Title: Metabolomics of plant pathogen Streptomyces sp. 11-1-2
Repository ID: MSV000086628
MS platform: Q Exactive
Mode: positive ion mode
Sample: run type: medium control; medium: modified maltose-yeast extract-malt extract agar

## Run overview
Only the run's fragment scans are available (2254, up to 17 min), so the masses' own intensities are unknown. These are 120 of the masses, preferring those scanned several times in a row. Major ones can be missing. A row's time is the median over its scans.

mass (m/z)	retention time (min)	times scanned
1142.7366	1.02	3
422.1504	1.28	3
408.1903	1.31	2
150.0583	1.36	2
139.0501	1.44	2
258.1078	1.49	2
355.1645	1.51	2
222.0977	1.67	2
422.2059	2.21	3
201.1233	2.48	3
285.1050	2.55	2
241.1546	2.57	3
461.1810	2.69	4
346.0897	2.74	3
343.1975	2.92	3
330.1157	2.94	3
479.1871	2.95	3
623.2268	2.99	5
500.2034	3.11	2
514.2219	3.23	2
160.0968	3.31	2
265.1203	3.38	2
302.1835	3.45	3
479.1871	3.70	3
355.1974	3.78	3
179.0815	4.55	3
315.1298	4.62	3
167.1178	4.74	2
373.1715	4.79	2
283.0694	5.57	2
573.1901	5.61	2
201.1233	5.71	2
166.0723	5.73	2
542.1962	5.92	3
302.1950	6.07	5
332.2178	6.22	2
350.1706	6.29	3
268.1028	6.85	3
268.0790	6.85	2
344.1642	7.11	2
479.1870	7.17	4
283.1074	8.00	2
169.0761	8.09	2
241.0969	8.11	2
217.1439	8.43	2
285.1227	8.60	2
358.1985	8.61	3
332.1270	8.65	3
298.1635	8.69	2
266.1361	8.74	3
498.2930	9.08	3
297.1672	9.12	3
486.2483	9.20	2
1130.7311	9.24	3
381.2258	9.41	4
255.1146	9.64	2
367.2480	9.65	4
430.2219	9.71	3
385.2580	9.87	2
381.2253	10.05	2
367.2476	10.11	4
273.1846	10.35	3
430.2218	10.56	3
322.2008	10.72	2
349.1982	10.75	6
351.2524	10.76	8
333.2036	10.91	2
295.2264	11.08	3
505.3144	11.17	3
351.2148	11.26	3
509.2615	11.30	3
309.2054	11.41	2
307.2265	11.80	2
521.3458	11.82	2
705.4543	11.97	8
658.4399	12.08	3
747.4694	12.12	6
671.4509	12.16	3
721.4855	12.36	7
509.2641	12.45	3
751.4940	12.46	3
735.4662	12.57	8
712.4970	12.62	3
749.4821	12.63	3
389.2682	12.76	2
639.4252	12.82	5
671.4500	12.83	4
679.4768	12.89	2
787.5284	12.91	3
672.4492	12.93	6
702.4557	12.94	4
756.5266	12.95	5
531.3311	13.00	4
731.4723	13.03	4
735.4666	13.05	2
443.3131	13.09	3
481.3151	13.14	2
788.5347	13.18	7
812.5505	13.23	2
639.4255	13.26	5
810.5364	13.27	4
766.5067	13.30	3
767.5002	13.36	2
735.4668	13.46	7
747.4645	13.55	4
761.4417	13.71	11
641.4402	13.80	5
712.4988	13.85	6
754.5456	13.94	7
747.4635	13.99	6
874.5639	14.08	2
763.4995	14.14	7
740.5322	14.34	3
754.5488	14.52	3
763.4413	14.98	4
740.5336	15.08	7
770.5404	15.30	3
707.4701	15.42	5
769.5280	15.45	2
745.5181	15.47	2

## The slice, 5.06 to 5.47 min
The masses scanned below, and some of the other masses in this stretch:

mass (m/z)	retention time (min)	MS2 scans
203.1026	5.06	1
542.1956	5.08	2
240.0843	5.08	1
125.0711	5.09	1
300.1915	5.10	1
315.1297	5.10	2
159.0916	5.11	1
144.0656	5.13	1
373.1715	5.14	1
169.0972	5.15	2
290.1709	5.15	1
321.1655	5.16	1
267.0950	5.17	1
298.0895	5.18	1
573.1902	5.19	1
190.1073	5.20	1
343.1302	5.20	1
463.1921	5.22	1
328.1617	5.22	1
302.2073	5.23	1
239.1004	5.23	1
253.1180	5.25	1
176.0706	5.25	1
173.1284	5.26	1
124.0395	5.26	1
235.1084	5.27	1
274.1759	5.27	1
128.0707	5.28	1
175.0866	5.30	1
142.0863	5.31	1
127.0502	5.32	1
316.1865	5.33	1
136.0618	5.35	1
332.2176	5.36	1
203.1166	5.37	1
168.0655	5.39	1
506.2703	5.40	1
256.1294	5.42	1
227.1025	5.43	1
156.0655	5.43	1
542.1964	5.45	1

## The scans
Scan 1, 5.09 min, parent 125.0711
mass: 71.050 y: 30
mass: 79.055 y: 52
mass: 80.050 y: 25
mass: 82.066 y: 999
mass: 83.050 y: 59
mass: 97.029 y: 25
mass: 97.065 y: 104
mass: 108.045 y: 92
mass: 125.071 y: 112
Composition C6H9N2O+; not identified further.
Fragment ions: m/z 82.066 C5H8N+ | m/z 83.050 C5H7O+ | m/z 108.045 C6H6NO+ | m/z 125.071 C6H9N2O+ (precursor)

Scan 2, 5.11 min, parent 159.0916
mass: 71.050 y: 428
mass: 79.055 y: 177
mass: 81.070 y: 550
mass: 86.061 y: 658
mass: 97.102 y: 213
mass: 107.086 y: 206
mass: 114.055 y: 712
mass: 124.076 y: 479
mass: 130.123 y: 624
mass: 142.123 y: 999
Composition C10H11N2+; not identified further. A better scan would help confirm this. Much of the strong signal is not assigned to this ion.

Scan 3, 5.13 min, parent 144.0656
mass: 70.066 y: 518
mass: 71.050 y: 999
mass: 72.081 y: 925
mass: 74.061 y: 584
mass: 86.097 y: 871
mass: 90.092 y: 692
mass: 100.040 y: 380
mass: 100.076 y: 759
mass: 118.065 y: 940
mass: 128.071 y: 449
Composition C6H10NO3+; not identified further. Possibly formed in the source.
Fragment ions: m/z 70.066 C4H8N+ | m/z 71.050 C4H7O+ | m/z 72.081 C4H10N+ | m/z 74.061 C3H8NO+ | m/z 100.040 C4H6NO2+ | m/z 100.076 C5H10NO+

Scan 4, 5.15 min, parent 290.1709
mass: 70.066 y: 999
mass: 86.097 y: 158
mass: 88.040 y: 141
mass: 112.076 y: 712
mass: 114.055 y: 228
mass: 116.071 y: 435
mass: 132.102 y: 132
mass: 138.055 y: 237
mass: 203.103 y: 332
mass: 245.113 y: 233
Best ion formula, uncertain: C12H24N3O5+.
Fragment ions: m/z 70.066 C4H8N+ | m/z 86.097 C5H12N+ | m/z 88.040 C3H6NO2+ | m/z 112.076 C6H10NO+ | m/z 114.055 C5H8NO2+ | m/z 116.071 C5H10NO2+ | m/z 132.102 C6H14NO2+ | m/z 138.055 C7H8NO2+ | m/z 203.103 C8H15N2O4+ | m/z 245.113 C10H17N2O5+

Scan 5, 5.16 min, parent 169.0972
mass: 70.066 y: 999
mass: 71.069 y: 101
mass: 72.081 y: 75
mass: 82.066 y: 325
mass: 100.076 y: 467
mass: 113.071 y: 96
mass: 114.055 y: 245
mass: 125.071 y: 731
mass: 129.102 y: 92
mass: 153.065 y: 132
Likely formula C8H12N2O2 ([M+H]+, ion C8H13N2O2+).
Fragment ions: m/z 70.066 C4H8N+ | m/z 72.081 C4H10N+ | m/z 82.066 C5H8N+ | m/z 100.076 C5H10NO+ | m/z 113.071 C5H9N2O+ | m/z 114.055 C5H8NO2+ | m/z 125.071 C6H9N2O+ | m/z 153.065 C7H9N2O2+
Ranked candidates for C8H12N2O2 [M+H]+: N-prop-2-enoylpyrrolidine-2-carboxamide, C=CC(=O)NC(=O)C1CCCN1, p=9% | Cyclo(-Ala-Pro), CC1N=C(O)C2CCCN2C1=O, p=5% | not listed, p=86%

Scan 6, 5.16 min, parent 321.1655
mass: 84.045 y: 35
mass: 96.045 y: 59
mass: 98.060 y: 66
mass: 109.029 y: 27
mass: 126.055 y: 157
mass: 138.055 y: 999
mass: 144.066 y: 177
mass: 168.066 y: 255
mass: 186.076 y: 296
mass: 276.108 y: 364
Composition C13H25N2O7+; not identified further. Class: Organooxygen compounds.
Fragment ions: m/z 96.045 C5H6NO+ | m/z 98.060 C5H8NO+ | m/z 126.055 C6H8NO2+ | m/z 138.055 C7H8NO2+ | m/z 144.066 C6H10NO3+ | m/z 168.066 C8H10NO3+ | m/z 186.076 C8H12NO4+ | m/z 276.108 C11H18NO7+

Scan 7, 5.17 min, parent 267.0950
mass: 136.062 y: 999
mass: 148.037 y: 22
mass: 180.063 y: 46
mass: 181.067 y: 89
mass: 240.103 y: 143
Best ion formula, uncertain: C10H16N2NaO5+. This ion alone may not settle the call.
Fragment ions: m/z 180.063 C7H11NNaO3+

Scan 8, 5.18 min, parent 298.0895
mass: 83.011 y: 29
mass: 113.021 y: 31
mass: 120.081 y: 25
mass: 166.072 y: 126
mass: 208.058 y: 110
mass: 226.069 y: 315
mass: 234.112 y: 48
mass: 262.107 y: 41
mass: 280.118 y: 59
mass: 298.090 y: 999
Likely formula C11H17NO7 ([M+Na]+, ion C11H17NNaO7+).
Fragment ions: m/z 83.011 C2H4NaO2+ | m/z 113.021 C3H6NaO3+ | m/z 120.081 C8H10N+ | m/z 208.058 C8H11NNaO4+ | m/z 226.069 C8H13NNaO5+ | m/z 298.090 C11H17NNaO7+ (precursor)
Ranked candidates for C11H17NO7 [M+Na]+: CC(O)=NC1C2OCC(O2)C(O)C1OC(C)C(=O)O, p=29% | CC(=O)NC1C2COC(O2)C(O)C1OC(C)C(=O)O, p=7% | C=CC(=O)N(C(C)=O)C1C(O)OC(CO)C(O)C1O, p=4% | not listed, p=60%

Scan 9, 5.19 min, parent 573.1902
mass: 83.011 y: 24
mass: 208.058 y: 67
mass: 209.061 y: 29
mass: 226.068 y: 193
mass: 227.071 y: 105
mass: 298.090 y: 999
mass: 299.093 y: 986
Comes out with scan 8, and together they fit one molecule, C11H17NO7, as [M+Na]+ there and [2M+Na]+ here. The ion is then C22H34N2NaO14+.
Fragment ions: m/z 208.058 C8H11NNaO4+ | m/z 226.068 C8H13NNaO5+ | m/z 227.071 C14H11O3+ | m/z 298.090 C11H17NNaO7+

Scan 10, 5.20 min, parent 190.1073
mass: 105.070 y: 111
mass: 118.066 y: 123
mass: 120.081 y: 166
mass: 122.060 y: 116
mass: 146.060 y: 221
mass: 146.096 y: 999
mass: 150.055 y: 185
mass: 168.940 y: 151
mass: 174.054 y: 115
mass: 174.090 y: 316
Composition C8H16NO4+; not identified further. A better scan would help confirm this. Much of the strong signal is not assigned to this ion.

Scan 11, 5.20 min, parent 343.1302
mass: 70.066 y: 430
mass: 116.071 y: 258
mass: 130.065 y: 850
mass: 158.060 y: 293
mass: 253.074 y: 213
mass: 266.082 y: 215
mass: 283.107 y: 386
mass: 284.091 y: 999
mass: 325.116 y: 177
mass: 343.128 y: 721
Best ion formula, uncertain: C18H19N2O5+.
Fragment ions: m/z 70.066 C4H8N+ | m/z 116.071 C5H10NO2+ | m/z 130.065 C9H8N+ | m/z 158.060 C10H8NO+ | m/z 253.074 C15H11NO3+• | m/z 266.082 C16H12NO3+ | m/z 284.091 C16H14NO4+ | m/z 343.128 C18H19N2O5+ (precursor)

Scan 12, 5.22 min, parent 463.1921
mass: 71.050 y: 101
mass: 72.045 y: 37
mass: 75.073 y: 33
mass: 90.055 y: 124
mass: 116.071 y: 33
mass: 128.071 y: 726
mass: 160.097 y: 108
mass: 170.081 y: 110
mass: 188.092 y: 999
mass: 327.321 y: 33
Candidate ion formulas, none certain: C19H31N2O11+, score 0.79. Under C19H31N2O11+: peaks explained: 188.092 C8H14NO4+, 170.081 C8H12NO3+, 160.097 C7H14NO3+, 128.071 C6H10NO2+, 90.055 C3H8NO2+, 71.050 C4H7O+.

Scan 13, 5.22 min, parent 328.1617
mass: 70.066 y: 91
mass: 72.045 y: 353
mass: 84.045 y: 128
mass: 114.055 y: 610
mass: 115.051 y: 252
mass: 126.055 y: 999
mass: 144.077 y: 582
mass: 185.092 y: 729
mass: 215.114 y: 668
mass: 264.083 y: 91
By mass alone: 144.077 C5H10N3O2+, 126.055 C6H8NO2+, 115.051 C4H7N2O2+, 114.055 C5H8NO2+, 84.045 C4H6NO+. Candidate ion formulas, none certain: C13H22N5O5+, score 0.18.

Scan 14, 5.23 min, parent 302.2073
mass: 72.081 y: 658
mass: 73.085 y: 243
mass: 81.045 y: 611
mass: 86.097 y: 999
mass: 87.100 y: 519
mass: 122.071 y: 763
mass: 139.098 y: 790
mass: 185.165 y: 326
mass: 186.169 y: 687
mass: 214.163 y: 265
Likely formula C14H27N3O4 ([M+H]+, ion C14H28N3O4+).
Fragment ions: m/z 72.081 C4H10N+ | m/z 81.045 C4H5N2+ | m/z 86.097 C5H12N+ | m/z 122.071 C6H8N3+ | m/z 185.165 C10H21N2O+
Ranked candidates for C14H27N3O4 [M+H]+: Leu-Val-Ala, CC(C)CC(N)C(=O)NC(C(=O)NC(C)C(=O)O)C(C)C, p=14% | Leu-Ala-Val, CC(C)CC(N)C(=O)NC(C)C(=O)NC(C(=O)O)C(C)C, p=12% | Val-Leu-Ala, CC(C)CC(NC(=O)C(N)C(C)C)C(=O)NC(C)C(=O)O, p=11% | Val-Ile-Ala, CCC(C)C(NC(=O)C(N)C(C)C)C(=O)NC(C)C(=O)O, p=10% | Ile-Val-Ala, CCC(C)C(N)C(=O)NC(C(=O)NC(C)C(=O)O)C(C)C, p=7% | not listed, p=46%

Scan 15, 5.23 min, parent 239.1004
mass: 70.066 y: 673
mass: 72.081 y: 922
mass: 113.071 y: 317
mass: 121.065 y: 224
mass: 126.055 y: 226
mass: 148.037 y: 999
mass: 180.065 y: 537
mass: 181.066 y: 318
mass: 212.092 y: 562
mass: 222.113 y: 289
Losses from the precursor: C3H9NO2 to 148.037. By mass alone: 126.055 C6H8NO2+, 113.071 C5H9N2O+.

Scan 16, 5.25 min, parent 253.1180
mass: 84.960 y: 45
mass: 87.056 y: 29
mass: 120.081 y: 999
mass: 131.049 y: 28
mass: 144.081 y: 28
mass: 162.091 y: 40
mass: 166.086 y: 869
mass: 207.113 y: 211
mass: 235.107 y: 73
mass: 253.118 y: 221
C12H16N2O4, [M+H]+: Ser-phe or an isomer (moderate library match). NC(CO)C(=O)NC(Cc1ccccc1)C(=O)O.
Fragment ions: m/z 87.056 C3H7N2O+ | m/z 120.081 C8H10N+ | m/z 131.049 C9H7O+ | m/z 144.081 C10H10N+ | m/z 162.091 C10H12NO+ | m/z 166.086 C9H12NO2+ | m/z 207.113 C11H15N2O2+ | m/z 235.107 C12H15N2O3+ | m/z 253.118 C12H17N2O4+ (precursor)

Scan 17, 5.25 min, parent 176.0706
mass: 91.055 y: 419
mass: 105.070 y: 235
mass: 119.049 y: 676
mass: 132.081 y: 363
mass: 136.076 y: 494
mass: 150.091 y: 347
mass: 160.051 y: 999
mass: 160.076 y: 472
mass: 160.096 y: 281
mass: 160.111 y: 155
Likely formula C10H9NO2 ([M+H]+, ion C10H10NO2+). A better scan would help confirm this.
Fragment ions: m/z 91.055 C7H7+ | m/z 105.070 C8H9+ | m/z 119.049 C8H7O+ | m/z 132.081 C9H10N+

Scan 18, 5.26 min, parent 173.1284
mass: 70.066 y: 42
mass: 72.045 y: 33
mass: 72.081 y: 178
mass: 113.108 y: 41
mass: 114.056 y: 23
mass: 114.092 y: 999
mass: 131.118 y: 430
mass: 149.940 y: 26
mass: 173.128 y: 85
[M+H]+ of N-(4-acetamidobutyl)acetamide (C8H16N2O2); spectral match. CC(=O)NCCCCNC(C)=O No standard was run, so an isomer is possible.
Fragment ions: m/z 72.045 C3H6NO+ | m/z 72.081 C4H10N+ | m/z 113.108 C6H13N2+ | m/z 114.092 C6H12NO+ | m/z 131.118 C6H15N2O+ | m/z 173.128 C8H17N2O2+ (precursor)

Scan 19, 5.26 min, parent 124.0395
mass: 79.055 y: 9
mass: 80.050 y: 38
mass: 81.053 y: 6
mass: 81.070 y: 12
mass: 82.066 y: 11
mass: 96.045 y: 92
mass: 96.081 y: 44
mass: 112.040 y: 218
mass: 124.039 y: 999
Likely formula C6H5NO2 ([M+H]+, ion C6H6NO2+).
Fragment ions: m/z 80.050 C5H6N+ | m/z 96.045 C5H6NO+ | m/z 124.039 C6H6NO2+ (precursor)

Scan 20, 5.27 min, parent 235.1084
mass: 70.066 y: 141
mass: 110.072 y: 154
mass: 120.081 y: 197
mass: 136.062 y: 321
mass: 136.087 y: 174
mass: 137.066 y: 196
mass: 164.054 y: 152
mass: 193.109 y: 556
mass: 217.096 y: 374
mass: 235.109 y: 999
By mass alone: 120.081 C8H10N+, 110.072 C5H8N3+. Commonly read as 120.081 (phenylalanine immonium), 110.072 (histidine immonium), though other structures fit.

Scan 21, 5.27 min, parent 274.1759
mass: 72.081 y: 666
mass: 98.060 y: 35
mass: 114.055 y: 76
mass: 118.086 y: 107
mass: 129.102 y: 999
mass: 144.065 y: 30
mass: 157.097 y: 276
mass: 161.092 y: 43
Likely formula C12H23N3O4 ([M+H]+, ion C12H24N3O4+).
Fragment ions: m/z 72.081 C4H10N+ | m/z 114.055 C5H8NO2+ | m/z 118.086 C5H12NO2+ | m/z 129.102 C6H13N2O+ | m/z 157.097 C7H13N2O2+ | m/z 161.092 C6H13N2O3+
Ranked candidates for C12H23N3O4 [M+H]+: Gly-Val-Val, CC(C)C(NC(=O)C(NC(=O)CN)C(C)C)C(=O)O, p=45% | Val-Gly-Val, CC(C)C(N)C(=O)NCC(=O)NC(C(=O)O)C(C)C, p=5% | not listed, p=50%

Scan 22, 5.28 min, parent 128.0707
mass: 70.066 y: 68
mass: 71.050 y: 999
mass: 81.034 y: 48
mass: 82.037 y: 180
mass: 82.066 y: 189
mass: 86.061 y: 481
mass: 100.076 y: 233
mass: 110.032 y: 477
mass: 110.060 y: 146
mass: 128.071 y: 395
Composition C6H10NO2+; not identified further.
Fragment ions: m/z 70.066 C4H8N+ | m/z 71.050 C4H7O+ | m/z 81.034 C5H5O+ | m/z 82.066 C5H8N+ | m/z 86.061 C4H8NO+ | m/z 100.076 C5H10NO+ | m/z 110.060 C6H8NO+ | m/z 128.071 C6H10NO2+ (precursor)

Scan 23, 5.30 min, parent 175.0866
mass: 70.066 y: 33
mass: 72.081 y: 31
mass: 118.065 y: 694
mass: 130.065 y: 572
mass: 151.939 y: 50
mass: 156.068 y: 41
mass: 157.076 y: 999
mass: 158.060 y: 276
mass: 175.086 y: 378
Composition C10H11N2O+; not identified further.
Fragment ions: m/z 118.065 C8H8N+ | m/z 130.065 C9H8N+ | m/z 157.076 C10H9N2+ | m/z 158.060 C10H8NO+ | m/z 175.086 C10H11N2O+ (precursor)

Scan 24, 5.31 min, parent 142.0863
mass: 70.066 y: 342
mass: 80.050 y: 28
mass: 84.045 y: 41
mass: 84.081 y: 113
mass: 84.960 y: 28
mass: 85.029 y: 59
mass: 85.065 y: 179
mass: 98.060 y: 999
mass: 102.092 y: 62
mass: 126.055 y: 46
Composition C7H12NO2+; not identified further.
Fragment ions: m/z 70.066 C4H8N+ | m/z 84.045 C4H6NO+ | m/z 84.081 C5H10N+ | m/z 85.029 C4H5O2+ | m/z 85.065 C5H9O+ | m/z 98.060 C5H8NO+ | m/z 126.055 C6H8NO2+

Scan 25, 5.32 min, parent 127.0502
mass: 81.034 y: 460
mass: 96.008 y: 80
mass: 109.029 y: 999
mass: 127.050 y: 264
Likely formula C5H6N2O2 ([M+H]+, ion C5H7N2O2+). Much of the strong signal is not assigned to this ion.

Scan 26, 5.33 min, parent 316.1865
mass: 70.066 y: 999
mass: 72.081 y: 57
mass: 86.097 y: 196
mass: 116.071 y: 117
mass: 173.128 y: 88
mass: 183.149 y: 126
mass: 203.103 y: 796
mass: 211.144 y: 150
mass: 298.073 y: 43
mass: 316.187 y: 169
Tentatively Leu-Pro-Ser, CC(C)CC(N)C(=O)N1CCCC1C(=O)NC(CO)C(=O)O or a related isomer (C14H25N3O5, [M+H]+).
Fragment ions: m/z 70.066 C4H8N+ | m/z 72.081 C4H10N+ | m/z 86.097 C5H12N+ | m/z 116.071 C5H10NO2+ | m/z 173.128 C8H17N2O2+ | m/z 183.149 C10H19N2O+ | m/z 203.103 C8H15N2O4+ | m/z 211.144 C11H19N2O2+ | m/z 316.187 C14H26N3O5+ (precursor)

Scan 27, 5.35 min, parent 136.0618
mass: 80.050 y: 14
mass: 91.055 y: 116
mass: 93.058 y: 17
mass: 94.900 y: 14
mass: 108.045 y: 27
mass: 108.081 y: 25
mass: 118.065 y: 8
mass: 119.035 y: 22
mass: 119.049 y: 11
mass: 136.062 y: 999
Composition C5H6N5+; not identified further.

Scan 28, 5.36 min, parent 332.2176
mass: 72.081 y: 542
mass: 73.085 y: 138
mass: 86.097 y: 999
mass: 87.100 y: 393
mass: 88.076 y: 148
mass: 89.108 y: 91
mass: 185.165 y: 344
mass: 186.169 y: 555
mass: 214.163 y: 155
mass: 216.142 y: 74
Likely formula C15H29N3O5 ([M+H]+, ion C15H30N3O5+).
Fragment ions: m/z 72.081 C4H10N+ | m/z 86.097 C5H12N+ | m/z 88.076 C4H10NO+ | m/z 89.108 C4H13N2+ | m/z 185.165 C10H21N2O+

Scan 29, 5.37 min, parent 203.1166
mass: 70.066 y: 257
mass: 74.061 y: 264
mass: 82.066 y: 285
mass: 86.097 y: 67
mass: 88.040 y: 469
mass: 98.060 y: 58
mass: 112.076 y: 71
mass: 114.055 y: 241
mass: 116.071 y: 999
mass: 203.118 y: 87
By mass alone: 112.076 C6H10NO+, 98.060 C5H8NO+, 86.097 C5H12N+, 82.066 C5H8N+.

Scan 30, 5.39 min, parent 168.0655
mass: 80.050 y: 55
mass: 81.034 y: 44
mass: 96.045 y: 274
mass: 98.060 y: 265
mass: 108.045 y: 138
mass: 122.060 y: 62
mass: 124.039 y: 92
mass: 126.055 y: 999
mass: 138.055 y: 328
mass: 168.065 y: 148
Level 3: related to the [M+H-2H2O]+ ion of N-acetylglucosamine, CC(O)=NC1C(O)OC(CO)C(O)C1O, with -H2O (-18.0106 Da). That gives C8H10NO3+. The scaffold is a hypothesis.
Fragment ions: m/z 80.050 C5H6N+ | m/z 81.034 C5H5O+ | m/z 96.045 C5H6NO+ | m/z 98.060 C5H8NO+ | m/z 108.045 C6H6NO+ | m/z 126.055 C6H8NO2+ | m/z 138.055 C7H8NO2+ | m/z 168.065 C8H10NO3+ (precursor)

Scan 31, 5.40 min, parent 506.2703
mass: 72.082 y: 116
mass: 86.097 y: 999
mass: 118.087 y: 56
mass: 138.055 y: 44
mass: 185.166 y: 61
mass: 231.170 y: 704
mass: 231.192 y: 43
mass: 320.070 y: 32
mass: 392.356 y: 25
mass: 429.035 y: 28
Likely formula C22H39N3O10 ([M+H]+, ion C22H40N3O10+).
Fragment ions: m/z 72.082 C4H10N+ | m/z 86.097 C5H12N+ | m/z 118.087 C5H12NO2+ | m/z 138.055 C7H8NO2+ | m/z 185.166 C10H21N2O+ | m/z 231.170 C11H23N2O3+

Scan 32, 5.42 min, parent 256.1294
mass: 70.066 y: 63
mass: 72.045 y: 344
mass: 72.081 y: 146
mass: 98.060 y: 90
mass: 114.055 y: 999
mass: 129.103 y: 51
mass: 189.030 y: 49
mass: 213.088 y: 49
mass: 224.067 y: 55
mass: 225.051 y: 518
Best ion formula, uncertain: C11H18N3O4+.
Fragment ions: m/z 70.066 C4H8N+ | m/z 72.045 C3H6NO+ | m/z 72.081 C4H10N+ | m/z 98.060 C5H8NO+ | m/z 114.055 C5H8NO2+ | m/z 129.103 C6H13N2O+ | m/z 213.088 C9H13N2O4+

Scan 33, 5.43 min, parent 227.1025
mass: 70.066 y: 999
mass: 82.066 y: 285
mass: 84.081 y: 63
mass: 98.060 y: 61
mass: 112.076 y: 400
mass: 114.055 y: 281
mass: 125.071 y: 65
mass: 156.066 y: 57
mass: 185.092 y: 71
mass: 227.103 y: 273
Composition C10H15N2O4+; not identified further.
Fragment ions: m/z 70.066 C4H8N+ | m/z 82.066 C5H8N+ | m/z 84.081 C5H10N+ | m/z 98.060 C5H8NO+ | m/z 112.076 C6H10NO+ | m/z 114.055 C5H8NO2+ | m/z 125.071 C6H9N2O+ | m/z 156.066 C7H10NO3+ | m/z 185.092 C8H13N2O3+ | m/z 227.103 C10H15N2O4+ (precursor)

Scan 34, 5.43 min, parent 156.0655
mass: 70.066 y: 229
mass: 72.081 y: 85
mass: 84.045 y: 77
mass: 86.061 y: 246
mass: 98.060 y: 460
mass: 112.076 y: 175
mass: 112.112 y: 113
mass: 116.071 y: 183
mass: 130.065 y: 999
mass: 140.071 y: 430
Composition C7H10NO3+; not identified further.

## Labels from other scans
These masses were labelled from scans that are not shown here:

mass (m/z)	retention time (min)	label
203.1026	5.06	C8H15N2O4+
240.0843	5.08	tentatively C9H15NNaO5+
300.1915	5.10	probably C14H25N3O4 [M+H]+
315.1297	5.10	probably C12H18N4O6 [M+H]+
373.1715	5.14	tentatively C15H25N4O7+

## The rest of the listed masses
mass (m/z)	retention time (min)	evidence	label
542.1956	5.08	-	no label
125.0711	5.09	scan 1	C6H9N2O+
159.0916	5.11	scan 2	probably C10H11N2+ (the spectrum may be mixed)
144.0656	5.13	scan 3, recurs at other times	C6H10NO3+ (perhaps background, or a peak's tail)
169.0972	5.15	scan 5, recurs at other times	probably C8H12N2O2 [M+H]+ (perhaps background, or a peak's tail)
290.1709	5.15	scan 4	tentatively C12H24N3O5+
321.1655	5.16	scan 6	C13H25N2O7+
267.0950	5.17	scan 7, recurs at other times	tentatively C10H16N2NaO5+ (perhaps background, or a peak's tail)
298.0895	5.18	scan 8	probably C11H17NO7 [M+Na]+
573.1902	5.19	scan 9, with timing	probably [2M+Na]+ of the molecule that gives 298.0895 (C11H17NO7)
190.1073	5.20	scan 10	probably C8H16NO4+ (the spectrum may be mixed)
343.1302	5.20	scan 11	tentatively C18H19N2O5+
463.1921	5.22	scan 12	no label
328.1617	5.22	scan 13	no label
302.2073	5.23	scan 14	probably C14H27N3O4 [M+H]+
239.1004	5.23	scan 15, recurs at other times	no label (perhaps background, or a peak's tail)
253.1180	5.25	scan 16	tentatively Ser-phe or an isomer, C12H16N2O4 [M+H]+
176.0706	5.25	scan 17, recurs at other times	probably C10H9NO2 [M+H]+ (perhaps background, or a peak's tail)
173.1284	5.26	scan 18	putatively N-(4-acetamidobutyl)acetamide, C8H16N2O2 [M+H]+
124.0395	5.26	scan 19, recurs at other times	probably C6H5NO2 [M+H]+ (perhaps background, or a peak's tail)
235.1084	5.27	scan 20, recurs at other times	no label (perhaps background, or a peak's tail)
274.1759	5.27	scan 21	probably C12H23N3O4 [M+H]+
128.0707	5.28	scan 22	C6H10NO2+
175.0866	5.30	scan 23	C10H11N2O+
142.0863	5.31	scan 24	C7H12NO2+
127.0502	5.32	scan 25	probably C5H6N2O2 [M+H]+ (the spectrum may be mixed)
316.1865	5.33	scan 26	tentatively Leu-Pro-Ser or an isomer, C14H25N3O5 [M+H]+
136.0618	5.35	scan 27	probably C5H6N5+
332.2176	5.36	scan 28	probably C15H29N3O5 [M+H]+
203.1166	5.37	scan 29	no label
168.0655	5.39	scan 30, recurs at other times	C8H10NO3+ (perhaps background, or a peak's tail)
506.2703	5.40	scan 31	probably C22H39N3O10 [M+H]+
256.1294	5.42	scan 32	tentatively C11H18N3O4+
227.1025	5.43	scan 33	C10H15N2O4+
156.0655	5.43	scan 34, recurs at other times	probably C7H10NO3+ (perhaps background, or a peak's tail)
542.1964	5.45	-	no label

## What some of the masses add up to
- At 5.18 min, 2 masses probably come from one molecule, C11H17NO7: 298.0895 [M+Na]+ and 573.1902 [2M+Na]+.